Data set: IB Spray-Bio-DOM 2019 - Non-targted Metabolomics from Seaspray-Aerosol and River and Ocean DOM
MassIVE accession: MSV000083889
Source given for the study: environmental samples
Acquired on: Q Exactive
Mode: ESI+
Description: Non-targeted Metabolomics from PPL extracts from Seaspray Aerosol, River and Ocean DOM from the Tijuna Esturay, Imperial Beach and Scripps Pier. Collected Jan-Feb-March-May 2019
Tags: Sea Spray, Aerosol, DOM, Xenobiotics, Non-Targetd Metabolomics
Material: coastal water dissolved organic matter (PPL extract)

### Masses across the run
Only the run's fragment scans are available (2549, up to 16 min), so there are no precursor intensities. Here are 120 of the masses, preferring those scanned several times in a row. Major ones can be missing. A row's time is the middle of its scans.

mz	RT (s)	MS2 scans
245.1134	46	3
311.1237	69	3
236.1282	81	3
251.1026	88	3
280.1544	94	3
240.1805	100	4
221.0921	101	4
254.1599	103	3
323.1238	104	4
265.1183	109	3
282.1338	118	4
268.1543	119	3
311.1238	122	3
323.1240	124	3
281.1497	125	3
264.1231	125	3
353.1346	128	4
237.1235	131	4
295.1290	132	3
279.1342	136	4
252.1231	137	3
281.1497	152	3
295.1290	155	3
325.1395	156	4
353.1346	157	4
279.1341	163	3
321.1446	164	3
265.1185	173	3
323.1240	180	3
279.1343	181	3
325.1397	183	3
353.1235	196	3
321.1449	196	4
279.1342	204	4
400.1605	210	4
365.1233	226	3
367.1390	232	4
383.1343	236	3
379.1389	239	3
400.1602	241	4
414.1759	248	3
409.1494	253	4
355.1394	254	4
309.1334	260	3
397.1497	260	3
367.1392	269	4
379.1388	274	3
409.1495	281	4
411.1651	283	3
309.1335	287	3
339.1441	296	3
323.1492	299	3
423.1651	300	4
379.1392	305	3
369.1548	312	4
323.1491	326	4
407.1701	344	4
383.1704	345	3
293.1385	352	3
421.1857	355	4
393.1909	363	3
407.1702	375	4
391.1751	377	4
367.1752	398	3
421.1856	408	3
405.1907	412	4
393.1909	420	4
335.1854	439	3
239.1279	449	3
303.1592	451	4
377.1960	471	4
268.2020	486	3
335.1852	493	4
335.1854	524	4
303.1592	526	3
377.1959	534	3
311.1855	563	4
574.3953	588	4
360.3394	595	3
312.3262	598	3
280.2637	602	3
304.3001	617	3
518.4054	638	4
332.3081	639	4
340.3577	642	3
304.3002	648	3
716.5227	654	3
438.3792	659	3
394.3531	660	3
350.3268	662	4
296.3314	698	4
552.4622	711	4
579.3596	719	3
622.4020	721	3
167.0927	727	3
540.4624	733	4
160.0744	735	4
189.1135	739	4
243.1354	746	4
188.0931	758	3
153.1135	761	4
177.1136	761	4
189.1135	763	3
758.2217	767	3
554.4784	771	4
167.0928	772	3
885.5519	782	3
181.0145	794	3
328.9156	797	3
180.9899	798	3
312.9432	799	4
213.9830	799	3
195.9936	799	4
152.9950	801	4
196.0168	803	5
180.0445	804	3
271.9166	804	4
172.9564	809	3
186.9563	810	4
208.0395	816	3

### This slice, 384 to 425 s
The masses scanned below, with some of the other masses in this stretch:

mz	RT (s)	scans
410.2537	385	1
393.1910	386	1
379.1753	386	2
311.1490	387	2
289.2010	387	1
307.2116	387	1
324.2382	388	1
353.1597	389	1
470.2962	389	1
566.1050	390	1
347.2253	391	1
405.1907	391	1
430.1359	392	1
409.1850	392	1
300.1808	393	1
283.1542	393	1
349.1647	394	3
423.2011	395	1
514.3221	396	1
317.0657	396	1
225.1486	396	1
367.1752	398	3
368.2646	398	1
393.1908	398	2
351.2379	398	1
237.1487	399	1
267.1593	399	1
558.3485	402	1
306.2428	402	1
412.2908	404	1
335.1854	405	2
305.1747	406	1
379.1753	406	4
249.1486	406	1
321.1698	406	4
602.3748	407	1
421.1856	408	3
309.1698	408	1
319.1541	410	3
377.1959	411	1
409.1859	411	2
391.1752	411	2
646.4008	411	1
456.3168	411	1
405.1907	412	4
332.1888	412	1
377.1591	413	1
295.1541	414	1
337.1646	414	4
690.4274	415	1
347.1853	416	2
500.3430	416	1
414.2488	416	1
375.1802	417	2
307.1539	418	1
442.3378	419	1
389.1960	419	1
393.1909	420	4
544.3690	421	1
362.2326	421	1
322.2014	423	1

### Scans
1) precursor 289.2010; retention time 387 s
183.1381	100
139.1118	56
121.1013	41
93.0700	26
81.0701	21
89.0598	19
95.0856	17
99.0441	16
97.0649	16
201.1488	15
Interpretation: The ion is C15H29O5+. Class: Fatty Acyls.
Peak formulas, by exact mass: 201.1488 C11H21O3+ loss of C4H8O2 | 183.1381 C11H19O2+ | 139.1118 C9H15O+ | 121.1013 C9H13+ | 99.0441 C5H7O2+ | 97.0649 C6H9O+ | 95.0856 C7H11+ | 93.0700 C7H9+ | 89.0598 C4H9O2+ | 81.0701 C6H9+

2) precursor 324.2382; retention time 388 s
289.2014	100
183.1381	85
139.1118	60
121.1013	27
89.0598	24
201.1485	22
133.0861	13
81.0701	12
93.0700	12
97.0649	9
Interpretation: C15H34NO6+; most likely C15H30O6 as [M+NH4]+. No structure assigned. Class: Fatty Acyls.
Peak formulas, by exact mass: 289.2014 C15H29O5+ loss of H2O + NH3 | 139.1118 C9H15O+ | 133.0861 C6H13O3+ | 121.1013 C9H13+ | 97.0649 C6H9O+ | 93.0700 C7H9+ | 89.0598 C4H9O2+ | 81.0701 C6H9+
Chance of each structure for C15H30O6 [M+NH4]+: O=C(CCCCCCCCO)OCCOCCOCCO (in silico) (7%) | O=C(O)CCCCCCCCOCCOCCOCCO (in silico) (3%) | not listed (90%)

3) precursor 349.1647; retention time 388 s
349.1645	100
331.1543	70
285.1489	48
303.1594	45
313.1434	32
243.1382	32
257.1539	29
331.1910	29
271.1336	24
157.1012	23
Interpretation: The ion is C19H25O6+.
Peak formulas, by exact mass: 349.1645 C19H25O6+ (precursor) | 331.1543 C19H23O5+ loss of H2O | 313.1434 C19H21O4+ loss of 2 H2O | 303.1594 C18H23O4+ loss of CH2O2 | 285.1489 C18H21O3+ loss of CH2O2 + H2O | 271.1336 C17H19O3+ loss of C2H6O3 | 257.1539 C17H21O2+ loss of C2H4O4 | 243.1382 C16H19O2+ | 157.1012 C12H13+

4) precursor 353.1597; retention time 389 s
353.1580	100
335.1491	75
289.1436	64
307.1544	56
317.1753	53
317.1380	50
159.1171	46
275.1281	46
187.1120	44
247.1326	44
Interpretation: C18H25O7+; most likely C18H24O7 as [M+H]+. No structure assigned.
Peak formulas, by exact mass: 353.1580 C18H25O7+ (precursor) | 335.1491 C18H23O6+ loss of H2O | 317.1380 C18H21O5+ loss of 2 H2O | 307.1544 C17H23O5+ loss of CH2O2 | 289.1436 C17H21O4+ loss of CH2O2 + H2O | 275.1281 C16H19O4+ loss of C2H6O3 | 247.1326 C15H19O3+ | 187.1120 C13H15O+ | 159.1171 C12H15+

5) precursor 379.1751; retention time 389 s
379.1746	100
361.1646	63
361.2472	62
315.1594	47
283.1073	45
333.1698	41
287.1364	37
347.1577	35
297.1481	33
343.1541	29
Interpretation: C20H27O7+; most likely C20H26O7 as [M+H]+. No structure assigned.
Peak formulas, by exact mass: 379.1746 C20H27O7+ (precursor) | 361.1646 C20H25O6+ loss of H2O | 343.1541 C20H23O5+ loss of 2 H2O | 333.1698 C19H25O5+ loss of CH2O2 | 315.1594 C19H23O4+ loss of CH2O2 + H2O | 297.1481 C19H21O3+

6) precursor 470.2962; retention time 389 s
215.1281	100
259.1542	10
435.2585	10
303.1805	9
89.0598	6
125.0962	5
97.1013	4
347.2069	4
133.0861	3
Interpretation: C21H44NO10+; most likely C21H40O10 as [M+NH4]+. No structure assigned.
Peak formulas, by exact mass: 435.2585 C21H39O9+ loss of H2O + NH3 | 215.1281 C11H19O4+ | 125.0962 C8H13O+ | 97.1013 C7H13+ | 89.0598 C4H9O2+
Chance of each structure for C21H40O10 [M+NH4]+: O=C(O)CCCCCCCC(=O)OCCOCCOCCOCCOCCOCCO (in silico) (21%) | not listed (79%)

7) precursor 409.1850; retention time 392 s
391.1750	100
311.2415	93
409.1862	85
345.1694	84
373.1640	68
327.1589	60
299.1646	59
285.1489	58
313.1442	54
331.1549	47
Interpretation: C21H29O8+; most likely C21H28O8 as [M+H]+. No structure assigned.
Peak formulas, by exact mass: 409.1862 C21H29O8+ (precursor) | 391.1750 C21H27O7+ loss of H2O | 373.1640 C21H25O6+ loss of 2 H2O | 345.1694 C20H25O5+ loss of CH2O2 + H2O | 331.1549 C19H23O5+ loss of C2H6O3 | 327.1589 C20H23O4+ | 313.1442 C19H21O4+ | 299.1646 C19H23O3+ | 285.1489 C18H21O3+

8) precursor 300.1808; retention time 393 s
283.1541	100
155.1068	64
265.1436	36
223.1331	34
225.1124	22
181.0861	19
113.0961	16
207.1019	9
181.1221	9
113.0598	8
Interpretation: C15H26NO5+; most likely C15H22O5 as [M+NH4]+. No structure assigned.
Peak formulas, by exact mass: 283.1541 C15H23O5+ loss of NH3 | 265.1436 C15H21O4+ loss of H2O + NH3 | 225.1124 C12H17O4+ loss of C3H9NO | 223.1331 C13H19O3+ loss of C2H7NO2 | 207.1019 C12H15O3+ | 181.1221 C11H17O2+ | 181.0861 C10H13O3+ | 155.1068 C9H15O2+ | 113.0961 C7H13O+ | 113.0598 C6H9O2+

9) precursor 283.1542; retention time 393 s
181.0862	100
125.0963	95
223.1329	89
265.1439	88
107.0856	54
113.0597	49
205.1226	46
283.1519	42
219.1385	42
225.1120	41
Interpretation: Comes out with scan 8, and together they fit one molecule, C15H22O5, as [M+NH4]+ there and [M+H]+ here. So this ion is probably C15H23O5+.
Peak formulas, by exact mass: 283.1519 C15H23O5+ (precursor) | 265.1439 C15H21O4+ loss of H2O | 225.1120 C12H17O4+ loss of C3H6O | 223.1329 C13H19O3+ loss of C2H4O2 | 219.1385 C14H19O2+ loss of CH2O2 + H2O | 205.1226 C13H17O2+ loss of C2H6O3 | 181.0862 C10H13O3+ | 125.0963 C8H13O+ | 113.0597 C6H9O2+ | 107.0856 C8H11+

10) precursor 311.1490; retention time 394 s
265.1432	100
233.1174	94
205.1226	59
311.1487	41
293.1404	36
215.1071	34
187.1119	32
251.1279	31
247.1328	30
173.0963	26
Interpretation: C16H23O6+; most likely C16H22O6 as [M+H]+. No structure assigned.
Peak formulas, by exact mass: 311.1487 C16H23O6+ (precursor) | 265.1432 C15H21O4+ loss of CH2O2 | 251.1279 C14H19O4+ loss of C2H4O2 | 247.1328 C15H19O3+ loss of CH2O2 + H2O | 233.1174 C14H17O3+ loss of C2H6O3 | 215.1071 C14H15O2+ | 205.1226 C13H17O2+ | 187.1119 C13H15O+ | 173.0963 C12H13O+

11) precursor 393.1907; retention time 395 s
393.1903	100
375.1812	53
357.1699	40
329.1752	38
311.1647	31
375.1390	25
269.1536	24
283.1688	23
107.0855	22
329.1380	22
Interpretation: C21H29O7+; most likely C21H28O7 as [M+H]+. No structure assigned. Class: Prenol lipids.
Peak formulas, by exact mass: 393.1903 C21H29O7+ (precursor) | 375.1812 C21H27O6+ loss of H2O | 357.1699 C21H25O5+ loss of 2 H2O | 329.1752 C20H25O4+ loss of CH2O2 + H2O | 329.1380 C19H21O5+ | 311.1647 C20H23O3+ | 283.1688 C19H23O2+ | 269.1536 C18H21O2+ | 107.0855 C8H11+

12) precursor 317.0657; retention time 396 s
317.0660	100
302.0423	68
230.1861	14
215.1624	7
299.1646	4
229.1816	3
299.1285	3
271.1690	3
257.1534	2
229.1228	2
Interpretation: The ion is C16H13O7+. Class: Flavonoids.
Peak formulas, by exact mass: 317.0660 C16H13O7+ (precursor) | 302.0423 C15H10O7+•

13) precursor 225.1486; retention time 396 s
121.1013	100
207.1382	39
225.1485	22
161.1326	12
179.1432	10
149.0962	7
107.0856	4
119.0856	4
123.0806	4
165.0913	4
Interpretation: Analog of 2-Methyl-3-methoxy-4-phenylbutyric acid (COC(Cc1ccccc1)C(C)C(=O)O); mass difference +16.0313, +CH4. So [M+H]+ of C13H20O3. Treat the relationship as a lead only.
Peak formulas, by exact mass: 225.1485 C13H21O3+ (precursor) | 207.1382 C13H19O2+ loss of H2O | 179.1432 C12H19O+ loss of CH2O2 | 165.0913 C10H13O2+ loss of C3H8O | 161.1326 C12H17+ loss of CH2O2 + H2O | 149.0962 C10H13O+ loss of C3H8O2 | 123.0806 C8H11O+ | 121.1013 C9H13+ | 119.0856 C9H11+ | 107.0856 C8H11+

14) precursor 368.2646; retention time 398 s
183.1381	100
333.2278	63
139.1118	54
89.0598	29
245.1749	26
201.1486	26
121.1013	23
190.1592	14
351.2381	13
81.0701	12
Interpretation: C17H38NO7+; most likely C17H34O7 as [M+NH4]+. No structure assigned.
Peak formulas, by exact mass: 351.2381 C17H35O7+ loss of NH3 | 333.2278 C17H33O6+ loss of H2O + NH3 | 201.1486 C11H21O3+ | 190.1592 C13H20N+ | 183.1381 C11H19O2+ | 139.1118 C9H15O+ | 121.1013 C9H13+ | 89.0598 C4H9O2+ | 81.0701 C6H9+

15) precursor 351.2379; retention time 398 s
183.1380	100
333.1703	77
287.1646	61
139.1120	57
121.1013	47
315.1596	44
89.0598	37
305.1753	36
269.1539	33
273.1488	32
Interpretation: Elutes with scan 14, and the two masses fit one molecule, C17H34O7, as [M+NH4]+ there and [M+H]+ here. That would make the ion C17H35O7+.
Peak formulas, by exact mass: 183.1380 C11H19O2+ | 139.1120 C9H15O+ | 121.1013 C9H13+ | 89.0598 C4H9O2+

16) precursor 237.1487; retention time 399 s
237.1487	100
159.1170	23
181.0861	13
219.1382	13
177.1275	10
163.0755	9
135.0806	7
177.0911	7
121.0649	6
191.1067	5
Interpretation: C14H21O3+; most likely C14H20O3 as [M+H]+. No structure assigned.
Peak formulas, by exact mass: 237.1487 C14H21O3+ (precursor) | 219.1382 C14H19O2+ loss of H2O | 191.1067 C12H15O2+ loss of C2H6O | 181.0861 C10H13O3+ loss of C4H8 | 177.1275 C12H17O+ loss of C2H4O2 | 177.0911 C11H13O2+ loss of C3H8O | 163.0755 C10H11O2+ loss of C4H10O | 159.1170 C12H15+ loss of C2H6O3 | 135.0806 C9H11O+ | 121.0649 C8H9O+

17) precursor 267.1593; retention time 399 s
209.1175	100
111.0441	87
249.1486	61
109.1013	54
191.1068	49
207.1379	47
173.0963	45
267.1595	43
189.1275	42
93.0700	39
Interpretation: C15H23O4+; most likely C15H22O4 as [M+H]+. No structure assigned.
Peak formulas, by exact mass: 267.1595 C15H23O4+ (precursor) | 249.1486 C15H21O3+ loss of H2O | 209.1175 C12H17O3+ loss of C3H6O | 207.1379 C13H19O2+ loss of C2H4O2 | 191.1068 C12H15O2+ loss of C3H8O2 | 189.1275 C13H17O+ loss of C2H6O3 | 173.0963 C12H13O+ | 111.0441 C6H7O2+ | 109.1013 C8H13+ | 93.0700 C7H9+

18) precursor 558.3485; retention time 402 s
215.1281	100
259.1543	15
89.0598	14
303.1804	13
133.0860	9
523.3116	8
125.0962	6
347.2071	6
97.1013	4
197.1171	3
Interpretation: C25H52NO12+; most likely C25H48O12 as [M+NH4]+. No structure assigned.
Peak formulas, by exact mass: 523.3116 C25H47O11+ loss of H2O + NH3 | 303.1804 C15H27O6+ | 259.1543 C13H23O5+ | 215.1281 C11H19O4+ | 133.0860 C6H13O3+ | 125.0962 C8H13O+ | 97.1013 C7H13+ | 89.0598 C4H9O2+
Chance of each structure for C25H48O12 [M+NH4]+: O=C(O)CCCCCCCC(=O)OCCOCCOCCOCCOCCOCCOCCOCCO (in silico) (13%) | O=C(CCCCCCCC(=O)OCCOCCOCCOCCO)OCCOCCOCCOCCO (in silico) (9%) | not listed (78%)

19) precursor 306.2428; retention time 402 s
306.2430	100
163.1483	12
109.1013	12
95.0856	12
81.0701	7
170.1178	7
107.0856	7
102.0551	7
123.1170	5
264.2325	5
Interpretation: The ion is C19H32NO2+.
Peak formulas, by exact mass: 306.2430 C19H32NO2+ (precursor) | 264.2325 C17H30NO+ loss of C2H2O | 170.1178 C9H16NO2+ | 163.1483 C12H19+ | 123.1170 C9H15+ | 109.1013 C8H13+ | 107.0856 C8H11+ | 102.0551 C4H8NO2+ | 95.0856 C7H11+ | 81.0701 C6H9+

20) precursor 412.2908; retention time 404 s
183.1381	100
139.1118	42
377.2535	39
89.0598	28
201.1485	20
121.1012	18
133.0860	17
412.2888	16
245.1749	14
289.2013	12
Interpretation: C19H42NO8+; most likely C19H38O8 as [M+NH4]+. No structure assigned.
Peak formulas, by exact mass: 412.2888 C19H42NO8+ (precursor) | 377.2535 C19H37O7+ loss of H2O + NH3 | 201.1485 C11H21O3+ | 183.1381 C11H19O2+ | 139.1118 C9H15O+ | 133.0860 C6H13O3+ | 121.1012 C9H13+ | 89.0598 C4H9O2+

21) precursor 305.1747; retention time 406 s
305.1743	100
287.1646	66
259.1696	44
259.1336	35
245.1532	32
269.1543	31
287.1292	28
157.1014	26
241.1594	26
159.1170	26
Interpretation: The ion is C18H25O4+.
Peak formulas, by exact mass: 305.1743 C18H25O4+ (precursor) | 287.1646 C18H23O3+ loss of H2O | 269.1543 C18H21O2+ loss of 2 H2O | 259.1696 C17H23O2+ loss of CH2O2 | 259.1336 C16H19O3+ loss of C2H6O | 245.1532 C16H21O2+ loss of C2H4O2 | 241.1594 C17H21O+ loss of CH2O2 + H2O | 159.1170 C12H15+ | 157.1014 C12H13+

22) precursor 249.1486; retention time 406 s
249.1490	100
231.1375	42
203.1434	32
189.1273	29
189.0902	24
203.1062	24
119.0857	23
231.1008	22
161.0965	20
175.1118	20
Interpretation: The ion is C15H21O3+. Class: Prenol lipids.
Peak formulas, by exact mass: 249.1490 C15H21O3+ (precursor) | 231.1375 C15H19O2+ loss of H2O | 203.1434 C14H19O+ loss of CH2O2 | 203.1062 C13H15O2+ loss of C2H6O | 189.1273 C13H17O+ loss of C2H4O2 | 189.0902 C12H13O2+ loss of C3H8O | 175.1118 C12H15O+ loss of C3H6O2 | 161.0965 C11H13O+ loss of C4H8O2 | 119.0857 C9H11+

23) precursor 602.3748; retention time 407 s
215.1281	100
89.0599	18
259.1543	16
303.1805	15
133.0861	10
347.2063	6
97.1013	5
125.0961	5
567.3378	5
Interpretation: C27H56NO13+; most likely C27H52O13 as [M+NH4]+. No structure assigned.
Peak formulas, by exact mass: 567.3378 C27H51O12+ loss of H2O + NH3 | 303.1805 C15H27O6+ | 259.1543 C13H23O5+ | 215.1281 C11H19O4+ | 133.0861 C6H13O3+ | 125.0961 C8H13O+ | 97.1013 C7H13+ | 89.0599 C4H9O2+
Chance of each structure for C27H52O13 [M+NH4]+: O=C(O)CCCCCCCC(=O)OCCOCCOCCOCCOCCOCCOCCOCCOCCO (in silico) (15%) | O=C(CCCCCCCC(=O)OCCOCCOCCOCCOCCO)OCCOCCOCCOCCO (in silico) (7%) | not listed (78%)

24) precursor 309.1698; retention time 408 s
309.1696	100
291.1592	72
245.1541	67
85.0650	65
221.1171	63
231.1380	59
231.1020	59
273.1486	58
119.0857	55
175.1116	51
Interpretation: The ion is C17H25O5+.
Peak formulas, by exact mass: 309.1696 C17H25O5+ (precursor) | 291.1592 C17H23O4+ loss of H2O | 273.1486 C17H21O3+ loss of 2 H2O | 245.1541 C16H21O2+ loss of CH2O2 + H2O | 231.1380 C15H19O2+ loss of C2H6O3 | 231.1020 C14H15O3+ | 221.1171 C13H17O3+ loss of C4H8O2 | 175.1116 C12H15O+ | 119.0857 C9H11+ | 85.0650 C5H9O+

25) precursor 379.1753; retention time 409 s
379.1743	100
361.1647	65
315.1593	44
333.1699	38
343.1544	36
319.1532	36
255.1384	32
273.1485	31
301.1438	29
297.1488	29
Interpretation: C20H27O7+; most likely C20H26O7 as [M+H]+. No structure assigned.
Peak formulas, by exact mass: 379.1743 C20H27O7+ (precursor) | 361.1647 C20H25O6+ loss of H2O | 343.1544 C20H23O5+ loss of 2 H2O | 333.1699 C19H25O5+ loss of CH2O2 | 315.1593 C19H23O4+ loss of CH2O2 + H2O | 301.1438 C18H21O4+ loss of C2H6O3 | 297.1488 C19H21O3+ | 273.1485 C17H21O3+ | 255.1384 C17H19O2+

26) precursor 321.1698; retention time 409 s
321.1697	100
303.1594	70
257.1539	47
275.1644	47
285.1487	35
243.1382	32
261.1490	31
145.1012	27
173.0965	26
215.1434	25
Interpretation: C18H25O5+; most likely C18H24O5 as [M+H]+. No structure assigned.
Peak formulas, by exact mass: 321.1697 C18H25O5+ (precursor) | 303.1594 C18H23O4+ loss of H2O | 285.1487 C18H21O3+ loss of 2 H2O | 275.1644 C17H23O3+ loss of CH2O2 | 261.1490 C16H21O3+ loss of C2H4O2 | 257.1539 C17H21O2+ loss of CH2O2 + H2O | 243.1382 C16H19O2+ loss of C2H6O3 | 215.1434 C15H19O+ | 173.0965 C12H13O+ | 145.1012 C11H13+

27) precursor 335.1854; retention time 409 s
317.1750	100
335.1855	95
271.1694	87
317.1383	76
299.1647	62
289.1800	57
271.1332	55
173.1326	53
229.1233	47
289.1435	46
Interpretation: The ion is C19H27O5+.
Peak formulas, by exact mass: 335.1855 C19H27O5+ (precursor) | 317.1750 C19H25O4+ loss of H2O | 299.1647 C19H23O3+ loss of 2 H2O | 289.1800 C18H25O3+ loss of CH2O2 | 289.1435 C17H21O4+ loss of C2H6O | 271.1694 C18H23O2+ loss of CH2O2 + H2O | 271.1332 C17H19O3+ | 229.1233 C15H17O2+ | 173.1326 C13H17+

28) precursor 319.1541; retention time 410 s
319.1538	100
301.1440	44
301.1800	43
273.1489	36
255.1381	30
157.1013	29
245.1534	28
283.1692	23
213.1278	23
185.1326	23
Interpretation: The ion is C18H23O5+.
Peak formulas, by exact mass: 319.1538 C18H23O5+ (precursor) | 301.1440 C18H21O4+ loss of H2O | 273.1489 C17H21O3+ loss of CH2O2 | 255.1381 C17H19O2+ loss of CH2O2 + H2O | 245.1534 C16H21O2+ loss of C2H2O3 | 213.1278 C15H17O+ | 185.1326 C14H17+ | 157.1013 C12H13+

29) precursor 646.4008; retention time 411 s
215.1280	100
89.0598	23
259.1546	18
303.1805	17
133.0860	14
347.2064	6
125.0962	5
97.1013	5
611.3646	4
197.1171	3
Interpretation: C29H60NO14+; most likely C29H56O14 as [M+NH4]+. No structure assigned.
Peak formulas, by exact mass: 611.3646 C29H55O13+ loss of H2O + NH3 | 347.2064 C17H31O7+ | 303.1805 C15H27O6+ | 259.1546 C13H23O5+ | 215.1280 C11H19O4+ | 133.0860 C6H13O3+ | 125.0962 C8H13O+ | 97.1013 C7H13+ | 89.0598 C4H9O2+
Chance of each structure for C29H56O14 [M+NH4]+: O=C(O)CCCCCCCC(=O)OCCOCCOCCOCCOCCOCCOCCOCCOCCOCCO (in silico) (16%) | not listed (84%)

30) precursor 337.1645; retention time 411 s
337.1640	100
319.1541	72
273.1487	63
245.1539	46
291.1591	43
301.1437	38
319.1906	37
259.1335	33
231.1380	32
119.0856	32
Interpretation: C18H25O6+; most likely C18H24O6 as [M+H]+. No structure assigned.
Peak formulas, by exact mass: 337.1640 C18H25O6+ (precursor) | 319.1541 C18H23O5+ loss of H2O | 301.1437 C18H21O4+ loss of 2 H2O | 291.1591 C17H23O4+ loss of CH2O2 | 273.1487 C17H21O3+ loss of CH2O2 + H2O | 259.1335 C16H19O3+ loss of C2H6O3 | 245.1539 C16H21O2+ loss of C2H4O4 | 231.1380 C15H19O2+ | 119.0856 C9H11+

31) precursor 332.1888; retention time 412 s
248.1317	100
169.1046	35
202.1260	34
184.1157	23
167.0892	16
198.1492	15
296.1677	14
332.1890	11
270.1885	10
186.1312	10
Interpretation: C16H30NO4S+; most likely C16H29NO4S as [M+H]+. No structure assigned.
Peak formulas, by exact mass: 332.1890 C16H30NO4S+ (precursor) | 296.1677 C16H26NO2S+ loss of 2 H2O | 270.1885 C15H28NOS+ loss of CH2O3 | 248.1317 C11H22NO3S+ loss of C5H8O | 202.1260 C10H20NOS+ | 198.1492 C11H20NO2+ | 186.1312 C10H20NS+ | 184.1157 C10H18NS+ | 169.1046 C10H17S+ | 167.0892 C10H15S+

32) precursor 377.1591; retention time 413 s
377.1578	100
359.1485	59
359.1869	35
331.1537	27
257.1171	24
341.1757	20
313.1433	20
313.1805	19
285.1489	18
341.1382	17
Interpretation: The ion is C20H25O7+.
Peak formulas, by exact mass: 377.1578 C20H25O7+ (precursor) | 359.1485 C20H23O6+ loss of H2O | 341.1382 C20H21O5+ loss of 2 H2O | 331.1537 C19H23O5+ loss of CH2O2 | 313.1433 C19H21O4+ loss of CH2O2 + H2O | 285.1489 C18H21O3+ loss of C2H4O4 | 257.1171 C16H17O3+

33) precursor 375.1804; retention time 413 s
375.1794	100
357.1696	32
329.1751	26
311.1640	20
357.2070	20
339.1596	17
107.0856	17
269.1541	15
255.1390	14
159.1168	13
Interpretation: The ion is C21H27O6+.
Peak formulas, by exact mass: 375.1794 C21H27O6+ (precursor) | 357.1696 C21H25O5+ loss of H2O | 339.1596 C21H23O4+ loss of 2 H2O | 329.1751 C20H25O4+ loss of CH2O2 | 311.1640 C20H23O3+ loss of CH2O2 + H2O | 269.1541 C18H21O2+ | 255.1390 C17H19O2+ | 159.1168 C12H15+ | 107.0856 C8H11+

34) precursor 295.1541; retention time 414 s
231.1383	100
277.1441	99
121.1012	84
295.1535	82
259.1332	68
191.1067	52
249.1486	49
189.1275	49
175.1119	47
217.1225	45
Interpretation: C16H23O5+; most likely C16H22O5 as [M+H]+. No structure assigned.
Peak formulas, by exact mass: 295.1535 C16H23O5+ (precursor) | 277.1441 C16H21O4+ loss of H2O | 259.1332 C16H19O3+ loss of 2 H2O | 249.1486 C15H21O3+ loss of CH2O2 | 231.1383 C15H19O2+ loss of CH2O2 + H2O | 217.1225 C14H17O2+ loss of C2H6O3 | 191.1067 C12H15O2+ | 189.1275 C13H17O+ | 175.1119 C12H15O+ | 121.1012 C9H13+

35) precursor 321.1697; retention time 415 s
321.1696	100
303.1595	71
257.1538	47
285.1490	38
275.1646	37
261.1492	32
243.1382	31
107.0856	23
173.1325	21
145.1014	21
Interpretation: C18H25O5+; most likely C18H24O5 as [M+H]+. No structure assigned.
Peak formulas, by exact mass: 321.1696 C18H25O5+ (precursor) | 303.1595 C18H23O4+ loss of H2O | 285.1490 C18H21O3+ loss of 2 H2O | 275.1646 C17H23O3+ loss of CH2O2 | 261.1492 C16H21O3+ loss of C2H4O2 | 257.1538 C17H21O2+ loss of CH2O2 + H2O | 243.1382 C16H19O2+ loss of C2H6O3 | 173.1325 C13H17+ | 145.1014 C11H13+ | 107.0856 C8H11+

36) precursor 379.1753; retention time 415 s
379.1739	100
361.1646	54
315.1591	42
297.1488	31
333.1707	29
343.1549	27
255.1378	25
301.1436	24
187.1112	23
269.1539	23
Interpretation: The ion is C20H27O7+.
Peak formulas, by exact mass: 379.1739 C20H27O7+ (precursor) | 361.1646 C20H25O6+ loss of H2O | 343.1549 C20H23O5+ loss of 2 H2O | 333.1707 C19H25O5+ loss of CH2O2 | 315.1591 C19H23O4+ loss of CH2O2 + H2O | 301.1436 C18H21O4+ loss of C2H6O3 | 297.1488 C19H21O3+ | 269.1539 C18H21O2+ | 255.1378 C17H19O2+ | 187.1112 C13H15O+

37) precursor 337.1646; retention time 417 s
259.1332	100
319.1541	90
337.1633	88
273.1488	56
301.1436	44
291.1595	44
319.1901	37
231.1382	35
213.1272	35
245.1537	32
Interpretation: C18H25O6+; most likely C18H24O6 as [M+H]+. No structure assigned.
Peak formulas, by exact mass: 337.1633 C18H25O6+ (precursor) | 319.1541 C18H23O5+ loss of H2O | 301.1436 C18H21O4+ loss of 2 H2O | 291.1595 C17H23O4+ loss of CH2O2 | 273.1488 C17H21O3+ loss of CH2O2 + H2O | 259.1332 C16H19O3+ loss of C2H6O3 | 245.1537 C16H21O2+ loss of C2H4O4 | 231.1382 C15H19O2+ | 213.1272 C15H17O+

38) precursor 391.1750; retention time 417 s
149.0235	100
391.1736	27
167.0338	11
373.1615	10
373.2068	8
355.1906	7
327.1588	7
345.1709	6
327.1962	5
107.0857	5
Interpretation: The ion is C21H27O7+.
Peak formulas, by exact mass: 391.1736 C21H27O7+ (precursor) | 345.1709 C20H25O5+ loss of CH2O2 | 327.1588 C20H23O4+ loss of CH2O2 + H2O | 167.0338 C8H7O4+ | 149.0235 C8H5O3+ | 107.0857 C8H11+

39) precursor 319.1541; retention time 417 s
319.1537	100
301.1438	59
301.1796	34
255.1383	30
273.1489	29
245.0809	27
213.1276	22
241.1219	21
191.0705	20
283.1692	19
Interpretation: The ion is C18H23O5+.
Peak formulas, by exact mass: 319.1537 C18H23O5+ (precursor) | 301.1438 C18H21O4+ loss of H2O | 273.1489 C17H21O3+ loss of CH2O2 | 255.1383 C17H19O2+ loss of CH2O2 + H2O | 245.0809 C14H13O4+ loss of C4H10O | 241.1219 C16H17O2+ loss of C2H6O3 | 213.1276 C15H17O+ | 191.0705 C11H11O3+

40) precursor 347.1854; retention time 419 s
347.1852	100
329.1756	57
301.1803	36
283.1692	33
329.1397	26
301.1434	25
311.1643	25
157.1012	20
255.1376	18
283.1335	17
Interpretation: The ion is C20H27O5+.
Peak formulas, by exact mass: 347.1852 C20H27O5+ (precursor) | 329.1756 C20H25O4+ loss of H2O | 311.1643 C20H23O3+ loss of 2 H2O | 301.1803 C19H25O3+ loss of CH2O2 | 301.1434 C18H21O4+ loss of C2H6O | 283.1692 C19H23O2+ loss of CH2O2 + H2O | 283.1335 C18H19O3+ | 255.1376 C17H19O2+ loss of C3H8O3 | 157.1012 C12H13+

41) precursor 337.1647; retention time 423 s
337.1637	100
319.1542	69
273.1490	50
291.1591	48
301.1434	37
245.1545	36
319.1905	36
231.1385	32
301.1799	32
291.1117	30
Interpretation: C18H25O6+; most likely C18H24O6 as [M+H]+. No structure assigned.
Peak formulas, by exact mass: 337.1637 C18H25O6+ (precursor) | 319.1542 C18H23O5+ loss of H2O | 301.1434 C18H21O4+ loss of 2 H2O | 291.1591 C17H23O4+ loss of CH2O2 | 273.1490 C17H21O3+ loss of CH2O2 + H2O | 245.1545 C16H21O2+ loss of C2H4O4 | 231.1385 C15H19O2+

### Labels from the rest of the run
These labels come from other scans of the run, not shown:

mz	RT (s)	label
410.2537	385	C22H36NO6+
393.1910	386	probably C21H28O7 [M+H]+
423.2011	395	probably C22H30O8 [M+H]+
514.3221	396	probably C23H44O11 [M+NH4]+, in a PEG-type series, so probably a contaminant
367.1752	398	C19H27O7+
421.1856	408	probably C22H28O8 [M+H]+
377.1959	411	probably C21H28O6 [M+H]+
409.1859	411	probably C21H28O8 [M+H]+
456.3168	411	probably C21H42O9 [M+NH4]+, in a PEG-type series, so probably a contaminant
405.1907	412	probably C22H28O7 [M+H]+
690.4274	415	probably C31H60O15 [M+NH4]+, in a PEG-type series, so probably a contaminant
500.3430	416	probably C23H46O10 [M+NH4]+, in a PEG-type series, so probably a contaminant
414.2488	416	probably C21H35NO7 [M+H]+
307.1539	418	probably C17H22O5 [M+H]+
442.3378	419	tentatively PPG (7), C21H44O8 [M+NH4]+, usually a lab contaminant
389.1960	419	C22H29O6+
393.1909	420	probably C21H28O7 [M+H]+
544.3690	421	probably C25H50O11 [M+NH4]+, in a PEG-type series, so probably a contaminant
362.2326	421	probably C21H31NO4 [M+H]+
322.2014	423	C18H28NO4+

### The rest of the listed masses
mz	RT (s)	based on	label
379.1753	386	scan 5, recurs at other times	probably C20H26O7 [M+H]+ (perhaps background, or a peak's tail)
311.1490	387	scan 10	probably C16H22O6 [M+H]+
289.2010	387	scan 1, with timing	probably [M+H-H2O]+ of the molecule that gives 324.2382 (C15H30O6), in a PEG-type series, so probably a contaminant
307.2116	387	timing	probably [M+H]+ of the molecule that gives 324.2382 (C15H30O6), in a PEG-type series, so probably a contaminant
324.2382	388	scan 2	probably C15H30O6 [M+NH4]+, in a PEG-type series, so probably a contaminant
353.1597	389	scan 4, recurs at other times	probably C18H24O7 [M+H]+ (perhaps background, or a peak's tail)
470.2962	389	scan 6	probably C21H40O10 [M+NH4]+, in a PEG-type series, so probably a contaminant
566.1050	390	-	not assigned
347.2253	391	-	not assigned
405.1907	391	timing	probably [M+H-H2O]+ of the molecule that gives 423.2011 (C22H30O8)
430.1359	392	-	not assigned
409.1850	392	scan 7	probably C21H28O8 [M+H]+
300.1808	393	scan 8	probably C15H22O5 [M+NH4]+
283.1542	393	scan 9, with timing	probably [M+H]+ of the molecule that gives 300.1808 (C15H22O5)
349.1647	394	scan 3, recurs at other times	C19H25O6+ (perhaps background, or a peak's tail)
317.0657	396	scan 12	C16H13O7+
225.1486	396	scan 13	probably C13H20O3 [M+H]+
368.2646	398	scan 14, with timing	probably [M+NH4]+ of the molecule that gives 351.2379 (C17H34O7)
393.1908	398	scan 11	probably C21H28O7 [M+H]+
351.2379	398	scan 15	probably C17H34O7 [M+H]+
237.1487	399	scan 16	probably C14H20O3 [M+H]+
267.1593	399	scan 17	probably C15H22O4 [M+H]+
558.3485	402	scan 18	probably C25H48O12 [M+NH4]+, in a PEG-type series, so probably a contaminant
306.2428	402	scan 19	C19H32NO2+
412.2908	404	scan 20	probably C19H38O8 [M+NH4]+, in a PEG-type series, so probably a contaminant
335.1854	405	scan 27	C19H27O5+
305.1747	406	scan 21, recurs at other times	C18H25O4+ (perhaps background, or a peak's tail)
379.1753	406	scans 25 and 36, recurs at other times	probably C20H26O7 [M+H]+ (perhaps background, or a peak's tail)
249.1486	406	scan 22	C15H21O3+
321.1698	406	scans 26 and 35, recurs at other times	probably C18H24O5 [M+H]+ (perhaps background, or a peak's tail)
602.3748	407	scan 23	probably C27H52O13 [M+NH4]+, in a PEG-type series, so probably a contaminant
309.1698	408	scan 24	C17H25O5+
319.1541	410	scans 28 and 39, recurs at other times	C18H23O5+ (perhaps background, or a peak's tail)
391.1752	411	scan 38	C21H27O7+
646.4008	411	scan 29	probably C29H56O14 [M+NH4]+, in a PEG-type series, so probably a contaminant
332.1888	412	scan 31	probably C16H29NO4S [M+H]+
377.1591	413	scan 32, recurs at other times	C20H25O7+ (perhaps background, or a peak's tail)
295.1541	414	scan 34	probably C16H22O5 [M+H]+
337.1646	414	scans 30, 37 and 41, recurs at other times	probably C18H24O6 [M+H]+ (perhaps background, or a peak's tail)
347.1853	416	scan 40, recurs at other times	C20H27O5+ (perhaps background, or a peak's tail)
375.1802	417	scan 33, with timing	probably [M+H-H2O]+ of the molecule that gives 393.1909 (C21H28O7)

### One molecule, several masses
- At 388 s, 3 masses probably come from one molecule, C15H30O6, in a PEG-type series, so probably a contaminant: 324.2382 [M+NH4]+, 307.2116 [M+H]+ and 289.2010 [M+H-H2O]+.
- At 393 s, 2 masses probably come from one molecule, C15H22O5: 300.1808 [M+NH4]+ and 283.1542 [M+H]+.
- At 395 s, 2 masses probably come from one molecule, C22H30O8: 423.2011 [M+H]+ and 405.1907 [M+H-H2O]+.
- At 398 s, 2 masses probably come from one molecule, C17H34O7: 351.2379 [M+H]+ and 368.2646 [M+NH4]+.
- At 420 s, 2 masses probably come from one molecule, C21H28O7: 393.1909 [M+H]+ and 375.1802 [M+H-H2O]+.